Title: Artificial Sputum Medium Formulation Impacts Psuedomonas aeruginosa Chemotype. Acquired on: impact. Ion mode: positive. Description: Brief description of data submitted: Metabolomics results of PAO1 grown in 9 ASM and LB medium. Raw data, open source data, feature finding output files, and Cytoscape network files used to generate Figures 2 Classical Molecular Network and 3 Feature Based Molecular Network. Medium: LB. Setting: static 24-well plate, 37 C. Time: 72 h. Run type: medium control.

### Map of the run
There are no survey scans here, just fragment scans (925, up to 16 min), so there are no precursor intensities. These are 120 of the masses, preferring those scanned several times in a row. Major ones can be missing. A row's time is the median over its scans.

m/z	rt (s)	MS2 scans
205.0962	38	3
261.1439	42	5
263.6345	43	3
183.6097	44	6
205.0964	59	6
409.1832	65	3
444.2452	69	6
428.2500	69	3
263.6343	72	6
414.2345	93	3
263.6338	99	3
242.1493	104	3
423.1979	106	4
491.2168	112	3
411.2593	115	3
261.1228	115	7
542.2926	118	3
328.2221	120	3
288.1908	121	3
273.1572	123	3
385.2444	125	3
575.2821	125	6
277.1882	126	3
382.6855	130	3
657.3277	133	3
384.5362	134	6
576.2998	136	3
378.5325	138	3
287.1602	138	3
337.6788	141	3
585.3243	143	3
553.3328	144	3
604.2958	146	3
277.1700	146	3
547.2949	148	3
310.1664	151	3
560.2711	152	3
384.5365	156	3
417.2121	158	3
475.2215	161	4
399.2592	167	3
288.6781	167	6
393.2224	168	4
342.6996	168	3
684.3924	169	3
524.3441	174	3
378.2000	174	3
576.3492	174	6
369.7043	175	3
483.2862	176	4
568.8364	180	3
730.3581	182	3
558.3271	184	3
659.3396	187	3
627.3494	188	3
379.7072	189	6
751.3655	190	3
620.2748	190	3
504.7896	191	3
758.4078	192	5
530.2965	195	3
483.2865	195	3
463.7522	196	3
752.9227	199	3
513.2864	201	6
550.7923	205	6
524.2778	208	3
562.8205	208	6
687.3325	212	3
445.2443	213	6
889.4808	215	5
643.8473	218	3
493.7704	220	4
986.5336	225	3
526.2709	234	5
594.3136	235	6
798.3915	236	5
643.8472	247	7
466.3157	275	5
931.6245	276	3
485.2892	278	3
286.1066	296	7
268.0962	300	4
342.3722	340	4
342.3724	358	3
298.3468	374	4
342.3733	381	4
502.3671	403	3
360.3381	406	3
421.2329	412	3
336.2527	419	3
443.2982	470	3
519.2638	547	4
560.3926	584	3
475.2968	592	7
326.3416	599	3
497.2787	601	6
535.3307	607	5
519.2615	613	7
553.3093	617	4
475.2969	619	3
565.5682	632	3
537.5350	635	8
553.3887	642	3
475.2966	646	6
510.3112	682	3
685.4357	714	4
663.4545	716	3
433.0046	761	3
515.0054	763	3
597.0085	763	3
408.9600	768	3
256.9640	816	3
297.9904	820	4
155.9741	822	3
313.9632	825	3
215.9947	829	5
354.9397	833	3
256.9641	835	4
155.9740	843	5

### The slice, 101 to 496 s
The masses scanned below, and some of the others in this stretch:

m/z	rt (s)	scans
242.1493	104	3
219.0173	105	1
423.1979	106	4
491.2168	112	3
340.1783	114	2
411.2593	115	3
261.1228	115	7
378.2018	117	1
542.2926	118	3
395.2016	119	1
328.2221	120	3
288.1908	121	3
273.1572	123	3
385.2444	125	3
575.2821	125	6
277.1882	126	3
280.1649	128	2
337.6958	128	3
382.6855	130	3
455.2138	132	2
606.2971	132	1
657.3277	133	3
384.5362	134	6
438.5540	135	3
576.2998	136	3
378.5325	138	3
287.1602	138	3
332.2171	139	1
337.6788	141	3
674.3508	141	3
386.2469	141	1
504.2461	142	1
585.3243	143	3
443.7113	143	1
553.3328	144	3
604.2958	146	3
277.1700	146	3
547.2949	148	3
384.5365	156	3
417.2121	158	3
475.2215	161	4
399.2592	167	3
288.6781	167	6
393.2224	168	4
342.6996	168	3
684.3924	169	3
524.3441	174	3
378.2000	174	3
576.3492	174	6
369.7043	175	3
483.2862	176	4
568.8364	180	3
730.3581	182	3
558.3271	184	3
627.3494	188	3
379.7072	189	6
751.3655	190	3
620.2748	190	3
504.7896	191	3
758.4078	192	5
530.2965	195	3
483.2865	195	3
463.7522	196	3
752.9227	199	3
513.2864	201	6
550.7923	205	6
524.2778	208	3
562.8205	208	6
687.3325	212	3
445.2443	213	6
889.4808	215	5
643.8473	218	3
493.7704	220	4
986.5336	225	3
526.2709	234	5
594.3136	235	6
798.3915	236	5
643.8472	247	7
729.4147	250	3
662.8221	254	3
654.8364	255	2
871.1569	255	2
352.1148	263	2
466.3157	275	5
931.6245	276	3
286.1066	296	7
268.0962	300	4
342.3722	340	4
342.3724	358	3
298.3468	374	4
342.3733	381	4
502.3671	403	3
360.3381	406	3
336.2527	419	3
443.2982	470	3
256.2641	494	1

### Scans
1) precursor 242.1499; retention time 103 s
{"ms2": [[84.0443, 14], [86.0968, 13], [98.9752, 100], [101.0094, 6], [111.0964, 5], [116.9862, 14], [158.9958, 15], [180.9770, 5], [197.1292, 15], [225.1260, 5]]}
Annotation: Losses from the precursor: CH3NO to 197.1292. By mass alone: 86.0968 C5H12N+, 84.0443 C4H6NO+.

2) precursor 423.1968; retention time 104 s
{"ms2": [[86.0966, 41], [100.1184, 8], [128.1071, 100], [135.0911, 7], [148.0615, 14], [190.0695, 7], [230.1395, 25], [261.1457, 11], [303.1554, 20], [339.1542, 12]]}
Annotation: Tentatively N-Fructosyl isoleucylglutamate, CCC(C)C(NCC1(O)OCC(O)C(O)C1O)C(=O)NC(CCC(=O)O)C(=O)O or a related isomer (C17H30N2O10, [M+H]+).
Structure candidates for C17H30N2O10 [M+H]+, most likely first:
- N-Fructosyl isoleucylglutamate, CCC(C)C(NCC1(O)OCC(O)C(O)C1O)C(=O)NC(CCC(=O)O)C(=O)O: 0.22
- not listed: 0.78
Peaks:
- 339.1542 C16H23N2O6+
- 303.1554 C13H23N2O6+
- 261.1457 C11H21N2O5+
- 230.1395 C11H20NO4+
- 190.0695 C7H12NO5+
- 135.0911 C8H11N2+
- 128.1071 C7H14NO+
- 86.0966 C5H12N+

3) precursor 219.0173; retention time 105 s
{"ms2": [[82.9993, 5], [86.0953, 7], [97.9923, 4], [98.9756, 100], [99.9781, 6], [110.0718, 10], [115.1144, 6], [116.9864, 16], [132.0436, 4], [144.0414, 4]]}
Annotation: Reads as inorganic or metal-containing ion.

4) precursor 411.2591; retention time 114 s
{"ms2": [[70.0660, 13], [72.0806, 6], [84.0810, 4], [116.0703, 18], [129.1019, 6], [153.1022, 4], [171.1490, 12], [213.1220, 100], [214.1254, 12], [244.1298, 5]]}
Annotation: Likely CC(C)C(N)C(=O)NC(C(=O)N1CCCC1C(=O)N1CCCC1C(=O)O)C(C)C or a close isomer (C20H34N4O5, [M+H]+). Class: Polypeptides.
Peaks:
- 244.1298 C10H18N3O4+
- 213.1220 C10H17N2O3+
- 171.1490 C9H19N2O+
- 153.1022 C8H13N2O+
- 129.1019 C6H13N2O+
- 116.0703 C5H10NO2+
- 72.0806 C4H10N+
- 70.0660 C4H8N+

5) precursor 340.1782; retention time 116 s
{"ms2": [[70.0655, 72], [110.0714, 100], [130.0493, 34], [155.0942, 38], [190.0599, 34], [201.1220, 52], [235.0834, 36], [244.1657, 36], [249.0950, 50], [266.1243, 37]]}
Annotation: By mass alone: 130.0493 C5H8NO3+, 70.0655 C4H8N+. Possible markers: 70.0655 (proline immonium).

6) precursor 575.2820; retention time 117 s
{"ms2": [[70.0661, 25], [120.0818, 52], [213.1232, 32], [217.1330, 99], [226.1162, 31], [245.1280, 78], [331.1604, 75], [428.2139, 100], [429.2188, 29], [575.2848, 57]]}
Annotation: Likely NC(=O)CCC(NC(=O)C1CCCN1C(=O)C1CCCN1C(=O)C(N)Cc1ccccc1)C(=O)NC(CO)C(=O)O or a close isomer (C27H38N6O8, [M+H]+). Class: Polypeptides.
Peaks:
- 575.2848 C27H39N6O8+ precursor
- 331.1604 C13H23N4O6+
- 245.1280 C14H17N2O2+
- 217.1330 C13H17N2O+
- 213.1232 C10H17N2O3+
- 120.0818 C8H10N+
- 70.0661 C4H8N+

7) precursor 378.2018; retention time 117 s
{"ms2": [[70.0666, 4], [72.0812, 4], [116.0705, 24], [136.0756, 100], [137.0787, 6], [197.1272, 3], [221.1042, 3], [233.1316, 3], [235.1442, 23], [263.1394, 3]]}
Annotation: Likely Tyr-Val-Pro, CC(C)C(NC(=O)C(N)Cc1ccc(O)cc1)C(=O)N1CCCC1C(=O)O or a close isomer (C19H27N3O5, [M+H]+). Class: Carboxylic acids and derivatives.
Peaks:
- 235.1442 C13H19N2O2+
- 136.0756 C8H10NO+
- 116.0705 C5H10NO2+

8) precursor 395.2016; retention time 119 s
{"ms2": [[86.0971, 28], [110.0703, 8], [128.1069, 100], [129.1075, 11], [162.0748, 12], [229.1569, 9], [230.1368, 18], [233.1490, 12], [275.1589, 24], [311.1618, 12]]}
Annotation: Losses from the precursor: C6H10O5 to 233.1490. By mass alone: 86.0971 C5H12N+. Possible markers: 86.0971 (leucine or isoleucine immonium).

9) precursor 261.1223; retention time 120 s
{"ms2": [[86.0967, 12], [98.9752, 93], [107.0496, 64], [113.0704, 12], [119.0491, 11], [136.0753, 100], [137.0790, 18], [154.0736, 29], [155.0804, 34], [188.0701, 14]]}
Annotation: Likely cyclo(tyrosyl-prolyl), O=C1NC(Cc2ccc(O)cc2)C(=O)N2CCCC12 or a close isomer (C14H16N2O3, [M+H]+). Class: Carboxylic acids and derivatives.
Peaks:
- 188.0701 C11H10NO2+ (loss of C3H7NO)
- 155.0804 C7H11N2O2+
- 136.0753 C8H10NO+
- 119.0491 C8H7O+
- 113.0704 C5H9N2O+
- 107.0496 C7H7O+
- 86.0967 C5H12N+

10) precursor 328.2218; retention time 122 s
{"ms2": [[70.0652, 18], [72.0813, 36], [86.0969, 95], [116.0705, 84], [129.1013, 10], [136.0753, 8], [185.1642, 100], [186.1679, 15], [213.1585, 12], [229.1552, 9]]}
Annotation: Likely formula C16H29N3O4 ([M+H]+, ion C16H30N3O4+). Class: Carboxylic acids and derivatives.
Structure candidates for C16H29N3O4 [M+H]+, most likely first:
- Ile-Val-Pro, CCC(C)C(N)C(=O)NC(C(=O)N1CCCC1C(=O)O)C(C)C: 0.10
- Val-Ile-Pro, CCC(C)C(NC(=O)C(N)C(C)C)C(=O)N1CCCC1C(=O)O: 0.08
- Leu-Val-Pro, CC(C)CC(N)C(=O)NC(C(=O)N1CCCC1C(=O)O)C(C)C: 0.06
- Val-Leu-Pro, CC(C)CC(NC(=O)C(N)C(C)C)C(=O)N1CCCC1C(=O)O: 0.04
- not listed: 0.72
Peaks:
- 229.1552 C11H21N2O3+ (loss of C5H9NO)
- 213.1585 C11H21N2O2+
- 185.1642 C10H21N2O+
- 136.0753 C8H10NO+
- 129.1013 C6H13N2O+
- 116.0705 C5H10NO2+
- 86.0969 C5H12N+
- 72.0813 C4H10N+
- 70.0652 C4H8N+

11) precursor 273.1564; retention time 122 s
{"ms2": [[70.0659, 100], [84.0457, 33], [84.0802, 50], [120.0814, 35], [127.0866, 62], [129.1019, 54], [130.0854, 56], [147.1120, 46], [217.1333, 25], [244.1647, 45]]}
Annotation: By mass alone: 147.1120 C6H15N2O2+, 120.0814 C8H10N+, 84.0802 C5H10N+, 70.0659 C4H8N+. Possible markers: 120.0814 (phenylalanine immonium), 84.0802 (lysine or pipecolate immonium), 70.0659 (proline immonium).

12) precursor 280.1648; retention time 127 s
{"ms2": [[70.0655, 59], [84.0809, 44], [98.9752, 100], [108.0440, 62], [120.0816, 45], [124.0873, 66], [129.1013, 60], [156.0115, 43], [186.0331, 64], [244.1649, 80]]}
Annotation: Ion formula probably C14H22N3O3+.
Structure candidates for C14H18N2O3 [M+NH4]+, most likely first:
- Prolylyphenylalanine, O=C(O)C(Cc1ccccc1)NC(=O)C1CCCN1: 0.10
- not listed: 0.90
Peaks:
- 129.1013 C6H13N2O+
- 124.0873 C6H10N3+
- 120.0816 C8H10N+
- 108.0440 C6H6NO+
- 84.0809 C5H10N+
- 70.0655 C4H8N+

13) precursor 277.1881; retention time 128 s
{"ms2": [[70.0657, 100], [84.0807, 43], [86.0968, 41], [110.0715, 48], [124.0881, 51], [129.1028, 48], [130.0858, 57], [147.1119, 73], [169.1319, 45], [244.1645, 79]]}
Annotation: By mass alone: 147.1119 C6H15N2O2+, 129.1028 C6H13N2O+, 86.0968 C5H12N+, 84.0807 C5H10N+, 70.0657 C4H8N+. Possible markers: 86.0968 (leucine or isoleucine immonium), 84.0807 (lysine or pipecolate immonium), 70.0657 (proline immonium).

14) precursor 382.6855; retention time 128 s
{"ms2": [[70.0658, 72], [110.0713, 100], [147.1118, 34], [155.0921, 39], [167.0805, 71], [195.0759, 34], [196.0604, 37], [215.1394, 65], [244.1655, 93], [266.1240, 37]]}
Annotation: By mass alone: 147.1118 C6H15N2O2+, 70.0658 C4H8N+. Possible markers: 70.0658 (proline immonium).

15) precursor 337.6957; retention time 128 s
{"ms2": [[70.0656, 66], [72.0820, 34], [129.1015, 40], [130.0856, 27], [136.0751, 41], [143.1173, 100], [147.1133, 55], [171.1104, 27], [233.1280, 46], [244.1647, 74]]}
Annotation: By mass alone: 70.0656 C4H8N+. Possible markers: 70.0656 (proline immonium).

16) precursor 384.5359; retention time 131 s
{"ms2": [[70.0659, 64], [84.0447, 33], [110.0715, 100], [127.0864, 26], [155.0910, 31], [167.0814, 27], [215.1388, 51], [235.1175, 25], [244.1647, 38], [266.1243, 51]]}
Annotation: By mass alone: 84.0447 C4H6NO+, 70.0659 C4H8N+. Possible markers: 84.0447 (glutamate or glutamine fragment), 70.0659 (proline immonium).

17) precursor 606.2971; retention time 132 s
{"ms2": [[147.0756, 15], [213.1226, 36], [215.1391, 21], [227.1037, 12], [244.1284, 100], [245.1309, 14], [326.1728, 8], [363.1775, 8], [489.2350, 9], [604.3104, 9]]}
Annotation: By mass alone: 147.0756 C5H11N2O3+.

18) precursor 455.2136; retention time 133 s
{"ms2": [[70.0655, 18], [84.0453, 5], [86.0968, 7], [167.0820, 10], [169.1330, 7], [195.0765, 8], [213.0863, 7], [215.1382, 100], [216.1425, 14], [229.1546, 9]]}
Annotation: Likely formula C20H30N4O8 ([M+H]+, ion C20H31N4O8+).
Structure candidates for C20H30N4O8 [M+H]+, most likely first:
- CC(C)C(NC(=O)C1CCCN1C(=O)C(CCC(=O)O)NC(=O)C1CCC(=O)N1)C(=O)O (in silico): 0.20
- not listed: 0.80
Peaks:
- 229.1546 C11H21N2O3+
- 215.1382 C10H19N2O3+
- 213.0863 C9H13N2O4+
- 195.0765 C9H11N2O3+
- 169.1330 C9H17N2O+
- 167.0820 C8H11N2O2+
- 86.0968 C5H12N+
- 84.0453 C4H6NO+
- 70.0655 C4H8N+

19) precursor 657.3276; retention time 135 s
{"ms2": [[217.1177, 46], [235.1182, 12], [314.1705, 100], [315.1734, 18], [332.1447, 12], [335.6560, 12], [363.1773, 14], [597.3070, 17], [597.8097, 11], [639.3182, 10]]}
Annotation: Candidate ion formulas, none certain: C40H46N2NaO5+ 0.42. Losses from the precursor: H2O to 639.3182, C2H4O2 to 597.3070.

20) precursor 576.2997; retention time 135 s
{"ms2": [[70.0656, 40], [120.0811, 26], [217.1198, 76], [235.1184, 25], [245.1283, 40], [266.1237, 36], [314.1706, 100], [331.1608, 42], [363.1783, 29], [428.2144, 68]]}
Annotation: By mass alone: 120.0811 C8H10N+, 70.0656 C4H8N+. Possible markers: 120.0811 (phenylalanine immonium), 70.0656 (proline immonium).

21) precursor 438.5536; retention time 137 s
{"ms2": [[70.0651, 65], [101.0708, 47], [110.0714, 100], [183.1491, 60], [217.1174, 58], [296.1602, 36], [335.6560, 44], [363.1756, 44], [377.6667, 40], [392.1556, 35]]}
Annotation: By mass alone: 101.0708 C4H9N2O+, 70.0651 C4H8N+. Possible markers: 70.0651 (proline immonium).

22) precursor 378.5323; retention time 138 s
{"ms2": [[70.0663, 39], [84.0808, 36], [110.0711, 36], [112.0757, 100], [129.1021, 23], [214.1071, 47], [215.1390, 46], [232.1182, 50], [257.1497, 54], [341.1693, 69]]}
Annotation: By mass alone: 84.0808 C5H10N+, 70.0663 C4H8N+. Possible markers: 84.0808 (lysine or pipecolate immonium), 70.0663 (proline immonium).

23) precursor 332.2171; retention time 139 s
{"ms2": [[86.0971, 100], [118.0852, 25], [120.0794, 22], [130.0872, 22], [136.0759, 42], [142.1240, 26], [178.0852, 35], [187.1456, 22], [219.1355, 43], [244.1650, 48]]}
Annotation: Ion formula probably C15H30N3O5+.
Structure candidates for C15H29N3O5 [M+H]+, most likely first:
- Leu-Thr-Val, CC(C)CC(N)C(=O)NC(C(=O)NC(C(=O)O)C(C)C)C(C)O: 0.08
- Ile-Ser-Ile, CCC(C)C(N)C(=O)NC(CO)C(=O)NC(C(=O)O)C(C)CC: 0.08
- Ile-Thr-Val, CCC(C)C(N)C(=O)NC(C(=O)NC(C(=O)O)C(C)C)C(C)O: 0.04
- Leu-Ser-Leu, CC(C)CC(N)C(=O)NC(CO)C(=O)NC(CC(C)C)C(=O)O: 0.03
- not listed: 0.77
Peaks:
- 244.1650 C11H22N3O3+ (loss of C4H8O2)
- 178.0852 C10H12NO2+
- 136.0759 C8H10NO+
- 130.0872 C6H12NO2+
- 120.0794 C8H10N+
- 118.0852 C5H12NO2+
- 86.0971 C5H12N+

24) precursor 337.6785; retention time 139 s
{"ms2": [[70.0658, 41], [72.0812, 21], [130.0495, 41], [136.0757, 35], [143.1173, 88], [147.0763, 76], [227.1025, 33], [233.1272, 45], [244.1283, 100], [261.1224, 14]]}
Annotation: By mass alone: 130.0495 C5H8NO3+, 72.0812 C4H10N+, 70.0658 C4H8N+. Possible markers: 70.0658 (proline immonium).

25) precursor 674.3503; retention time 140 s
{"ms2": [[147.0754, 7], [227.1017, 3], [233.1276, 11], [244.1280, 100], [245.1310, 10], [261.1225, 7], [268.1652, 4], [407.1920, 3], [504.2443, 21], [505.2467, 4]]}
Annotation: Tentatively CC(N)C(=O)NC(C(=O)N1CCCC1C(=O)NC(Cc1ccc(O)cc1)C(=O)N1CCCC1C(=O)NC(CCC(N)=O)C(=O)O)C(C)C or a related isomer (C32H47N7O9, [M+H]+).
Peaks:
- 261.1225 C14H17N2O3+
- 233.1276 C13H17N2O2+
- 147.0754 C5H11N2O3+

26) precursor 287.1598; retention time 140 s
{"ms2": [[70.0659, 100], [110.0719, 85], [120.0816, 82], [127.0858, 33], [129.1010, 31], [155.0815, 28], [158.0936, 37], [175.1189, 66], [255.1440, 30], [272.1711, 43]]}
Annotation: Ion formula probably C13H23N2O5+. This spectrum alone may not be enough to confirm it.
Peaks:
- 155.0815 C7H11N2O2+
- 129.1010 C6H13N2O+
- 127.0858 C6H11N2O+
- 120.0816 C8H10N+
- 70.0659 C4H8N+

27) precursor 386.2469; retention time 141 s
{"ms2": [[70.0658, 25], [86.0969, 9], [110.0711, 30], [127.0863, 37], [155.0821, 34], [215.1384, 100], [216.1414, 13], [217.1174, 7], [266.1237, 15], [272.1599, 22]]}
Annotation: Likely formula C18H32N4O5 ([M+H]+, ion C18H33N4O5+). Class: Polypeptides. What was isolated is the M+1 isotope of that ion.

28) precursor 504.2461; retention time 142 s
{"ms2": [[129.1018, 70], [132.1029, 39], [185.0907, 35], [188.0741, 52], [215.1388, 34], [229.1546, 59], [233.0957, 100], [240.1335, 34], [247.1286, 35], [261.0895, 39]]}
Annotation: Ion formula probably C24H34N5O7+. This spectrum alone may not be enough to confirm it.
Structure candidates for C24H33N5O7 [M+H]+, most likely first:
- NC(=O)CCC(NC(=O)C1CCCN1C(=O)C(Cc1ccc(O)cc1)NC(=O)C1CCCN1)C(=O)O (in silico): 0.10
- not listed: 0.90
Peaks:
- 261.0895 C18H13O2+
- 247.1286 C10H19N2O5+
- 240.1335 C11H18N3O3+
- 233.0957 C17H13O+
- 229.1546 C11H21N2O3+
- 215.1388 C10H19N2O3+
- 185.0907 C8H13N2O3+
- 132.1029 C6H14NO2+
- 129.1018 C6H13N2O+

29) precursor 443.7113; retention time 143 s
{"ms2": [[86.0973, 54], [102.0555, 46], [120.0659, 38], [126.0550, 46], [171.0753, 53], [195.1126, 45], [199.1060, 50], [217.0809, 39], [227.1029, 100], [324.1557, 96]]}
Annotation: By mass alone: 102.0555 C4H8NO2+, 86.0973 C5H12N+. Possible markers: 86.0973 (leucine or isoleucine immonium).

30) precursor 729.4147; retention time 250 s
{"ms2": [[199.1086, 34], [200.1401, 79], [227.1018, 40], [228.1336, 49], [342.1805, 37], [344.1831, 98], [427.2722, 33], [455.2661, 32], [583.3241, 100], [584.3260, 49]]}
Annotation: Not annotated.

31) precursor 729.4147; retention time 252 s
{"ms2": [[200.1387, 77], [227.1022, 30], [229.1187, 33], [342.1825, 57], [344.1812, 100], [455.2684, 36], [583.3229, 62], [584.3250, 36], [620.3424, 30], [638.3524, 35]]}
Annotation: Losses from the precursor: C3H9NO2 to 638.3524.

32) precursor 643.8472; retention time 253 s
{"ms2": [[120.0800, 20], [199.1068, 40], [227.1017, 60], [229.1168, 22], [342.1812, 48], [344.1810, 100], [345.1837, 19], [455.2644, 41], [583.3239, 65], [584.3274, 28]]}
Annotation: No confident match or formula.

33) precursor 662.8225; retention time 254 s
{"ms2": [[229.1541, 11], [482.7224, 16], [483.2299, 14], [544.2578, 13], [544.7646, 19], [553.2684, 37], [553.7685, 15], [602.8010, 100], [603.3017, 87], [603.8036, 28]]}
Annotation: Losses from the precursor: C2H4O2 to 602.8010.

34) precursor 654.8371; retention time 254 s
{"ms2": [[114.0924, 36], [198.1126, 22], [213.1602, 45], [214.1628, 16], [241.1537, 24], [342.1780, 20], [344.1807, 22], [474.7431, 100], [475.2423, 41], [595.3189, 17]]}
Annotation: By mass alone: 114.0924 C6H12NO+.

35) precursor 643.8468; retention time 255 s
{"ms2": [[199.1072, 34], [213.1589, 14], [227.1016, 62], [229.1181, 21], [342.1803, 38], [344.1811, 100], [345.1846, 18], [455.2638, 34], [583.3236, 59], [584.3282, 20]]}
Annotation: No confident match or formula.

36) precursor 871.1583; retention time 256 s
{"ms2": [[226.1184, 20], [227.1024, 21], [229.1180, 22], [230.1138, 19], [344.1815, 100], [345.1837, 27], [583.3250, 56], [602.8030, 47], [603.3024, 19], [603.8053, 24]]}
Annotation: No confident match or formula.

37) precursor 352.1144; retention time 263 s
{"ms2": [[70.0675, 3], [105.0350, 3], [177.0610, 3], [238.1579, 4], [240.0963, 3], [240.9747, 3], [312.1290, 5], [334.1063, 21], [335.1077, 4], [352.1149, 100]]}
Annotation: Composition C18H19NNaO5+; not identified further. This scan alone may not settle the call.

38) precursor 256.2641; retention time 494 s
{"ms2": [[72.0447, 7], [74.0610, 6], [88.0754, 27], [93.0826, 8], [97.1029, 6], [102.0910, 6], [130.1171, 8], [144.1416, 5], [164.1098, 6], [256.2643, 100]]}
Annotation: Tentatively Palmitamide, CCCCCCCCCCCCCCCC(N)=O or a related isomer (C16H33NO, [M+H]+).

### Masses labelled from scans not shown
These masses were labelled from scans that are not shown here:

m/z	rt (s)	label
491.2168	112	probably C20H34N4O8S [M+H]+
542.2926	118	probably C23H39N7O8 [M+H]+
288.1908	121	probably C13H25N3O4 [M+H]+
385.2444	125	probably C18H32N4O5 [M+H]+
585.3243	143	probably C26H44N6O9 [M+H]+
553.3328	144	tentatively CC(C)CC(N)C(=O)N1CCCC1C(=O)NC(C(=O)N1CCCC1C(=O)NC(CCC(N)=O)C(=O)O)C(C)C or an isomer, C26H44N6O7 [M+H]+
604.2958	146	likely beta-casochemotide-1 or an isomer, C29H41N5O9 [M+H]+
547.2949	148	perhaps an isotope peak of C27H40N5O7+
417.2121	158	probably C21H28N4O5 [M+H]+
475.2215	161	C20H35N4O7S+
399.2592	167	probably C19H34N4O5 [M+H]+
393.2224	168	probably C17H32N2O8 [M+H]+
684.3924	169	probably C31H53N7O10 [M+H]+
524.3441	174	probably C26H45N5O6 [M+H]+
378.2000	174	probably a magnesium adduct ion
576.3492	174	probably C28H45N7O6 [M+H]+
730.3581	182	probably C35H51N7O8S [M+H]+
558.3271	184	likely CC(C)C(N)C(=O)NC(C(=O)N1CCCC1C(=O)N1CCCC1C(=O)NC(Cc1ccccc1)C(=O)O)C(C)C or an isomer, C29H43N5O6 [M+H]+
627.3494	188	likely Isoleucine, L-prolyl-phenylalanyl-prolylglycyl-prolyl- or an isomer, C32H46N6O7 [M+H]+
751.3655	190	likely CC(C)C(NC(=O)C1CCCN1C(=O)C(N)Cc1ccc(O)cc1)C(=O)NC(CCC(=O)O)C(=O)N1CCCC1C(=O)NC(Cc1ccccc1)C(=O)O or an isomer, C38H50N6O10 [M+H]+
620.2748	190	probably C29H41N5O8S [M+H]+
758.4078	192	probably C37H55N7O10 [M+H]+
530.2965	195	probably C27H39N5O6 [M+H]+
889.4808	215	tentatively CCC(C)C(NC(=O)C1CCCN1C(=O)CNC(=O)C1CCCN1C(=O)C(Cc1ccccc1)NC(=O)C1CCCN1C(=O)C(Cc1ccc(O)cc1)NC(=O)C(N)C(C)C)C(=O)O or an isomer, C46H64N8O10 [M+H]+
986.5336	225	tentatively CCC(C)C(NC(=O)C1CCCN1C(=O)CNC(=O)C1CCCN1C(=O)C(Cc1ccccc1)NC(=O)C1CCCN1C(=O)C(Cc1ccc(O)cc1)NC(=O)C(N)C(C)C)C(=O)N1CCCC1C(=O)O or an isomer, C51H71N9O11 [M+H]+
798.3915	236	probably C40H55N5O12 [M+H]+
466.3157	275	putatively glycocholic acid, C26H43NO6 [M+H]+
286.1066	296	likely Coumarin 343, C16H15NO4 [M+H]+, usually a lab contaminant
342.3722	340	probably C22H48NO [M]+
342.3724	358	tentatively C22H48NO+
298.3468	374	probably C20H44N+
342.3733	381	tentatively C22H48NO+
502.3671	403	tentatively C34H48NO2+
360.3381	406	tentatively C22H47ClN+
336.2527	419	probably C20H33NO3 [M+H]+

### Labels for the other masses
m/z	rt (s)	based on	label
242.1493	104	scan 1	unknown
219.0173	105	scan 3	probably an inorganic or metal-containing ion
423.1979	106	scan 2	tentatively N-Fructosyl isoleucylglutamate or an isomer, C17H30N2O10 [M+H]+
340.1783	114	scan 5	unknown
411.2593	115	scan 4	likely CC(C)C(N)C(=O)NC(C(=O)N1CCCC1C(=O)N1CCCC1C(=O)O)C(C)C or an isomer, C20H34N4O5 [M+H]+
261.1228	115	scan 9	likely cyclo(tyrosyl-prolyl) or an isomer, C14H16N2O3 [M+H]+
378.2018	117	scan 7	likely Tyr-Val-Pro or an isomer, C19H27N3O5 [M+H]+
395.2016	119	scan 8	unknown
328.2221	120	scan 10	probably C16H29N3O4 [M+H]+
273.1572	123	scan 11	unknown
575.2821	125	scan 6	likely NC(=O)CCC(NC(=O)C1CCCN1C(=O)C1CCCN1C(=O)C(N)Cc1ccccc1)C(=O)NC(CO)C(=O)O or an isomer, C27H38N6O8 [M+H]+
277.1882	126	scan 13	unknown
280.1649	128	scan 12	tentatively C14H22N3O3+
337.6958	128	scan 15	unknown
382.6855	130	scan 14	unknown
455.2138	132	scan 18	probably C20H30N4O8 [M+H]+
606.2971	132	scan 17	unknown
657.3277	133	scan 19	unknown
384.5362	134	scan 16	unknown
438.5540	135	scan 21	unknown
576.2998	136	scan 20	unknown
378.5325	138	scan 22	unknown
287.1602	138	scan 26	tentatively C13H23N2O5+
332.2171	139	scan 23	tentatively C15H30N3O5+
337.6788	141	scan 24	unknown
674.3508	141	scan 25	tentatively CC(N)C(=O)NC(C(=O)N1CCCC1C(=O)NC(Cc1ccc(O)cc1)C(=O)N1CCCC1C(=O)NC(CCC(N)=O)C(=O)O)C(C)C or an isomer, C32H47N7O9 [M+H]+
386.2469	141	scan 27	perhaps an isotope peak of C18H33N4O5+
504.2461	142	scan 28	tentatively C24H34N5O7+
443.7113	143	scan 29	unknown
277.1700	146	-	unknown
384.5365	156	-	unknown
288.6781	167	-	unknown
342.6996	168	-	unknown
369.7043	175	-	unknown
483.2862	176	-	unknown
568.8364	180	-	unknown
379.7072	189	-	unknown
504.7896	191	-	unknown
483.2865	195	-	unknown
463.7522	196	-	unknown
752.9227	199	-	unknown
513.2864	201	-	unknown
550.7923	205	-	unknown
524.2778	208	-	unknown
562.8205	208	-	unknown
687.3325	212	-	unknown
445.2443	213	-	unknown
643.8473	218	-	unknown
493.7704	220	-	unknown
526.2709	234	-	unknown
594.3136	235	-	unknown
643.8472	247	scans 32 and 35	unknown
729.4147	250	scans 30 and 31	unknown
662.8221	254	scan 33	unknown
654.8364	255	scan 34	unknown
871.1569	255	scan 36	unknown
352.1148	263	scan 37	probably C18H19NNaO5+
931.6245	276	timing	probably [2M+H]+ of the molecule that gives 466.3157 (putatively glycocholic acid)
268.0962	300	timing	probably [M+H-H2O]+ of the molecule that gives 286.1066 (likely Coumarin 343), usually a lab contaminant
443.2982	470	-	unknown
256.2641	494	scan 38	tentatively Palmitamide or an isomer, C16H33NO [M+H]+, usually a lab contaminant

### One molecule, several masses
- At 275 s, 2 masses probably come from one molecule, putatively glycocholic acid (C26H43NO6): 466.3157 [M+H]+ and 931.6245 [2M+H]+.
- At 296 s, 2 masses probably come from one molecule, likely Coumarin 343 (C16H15NO4), usually a lab contaminant: 286.1066 [M+H]+ and 268.0962 [M+H-H2O]+.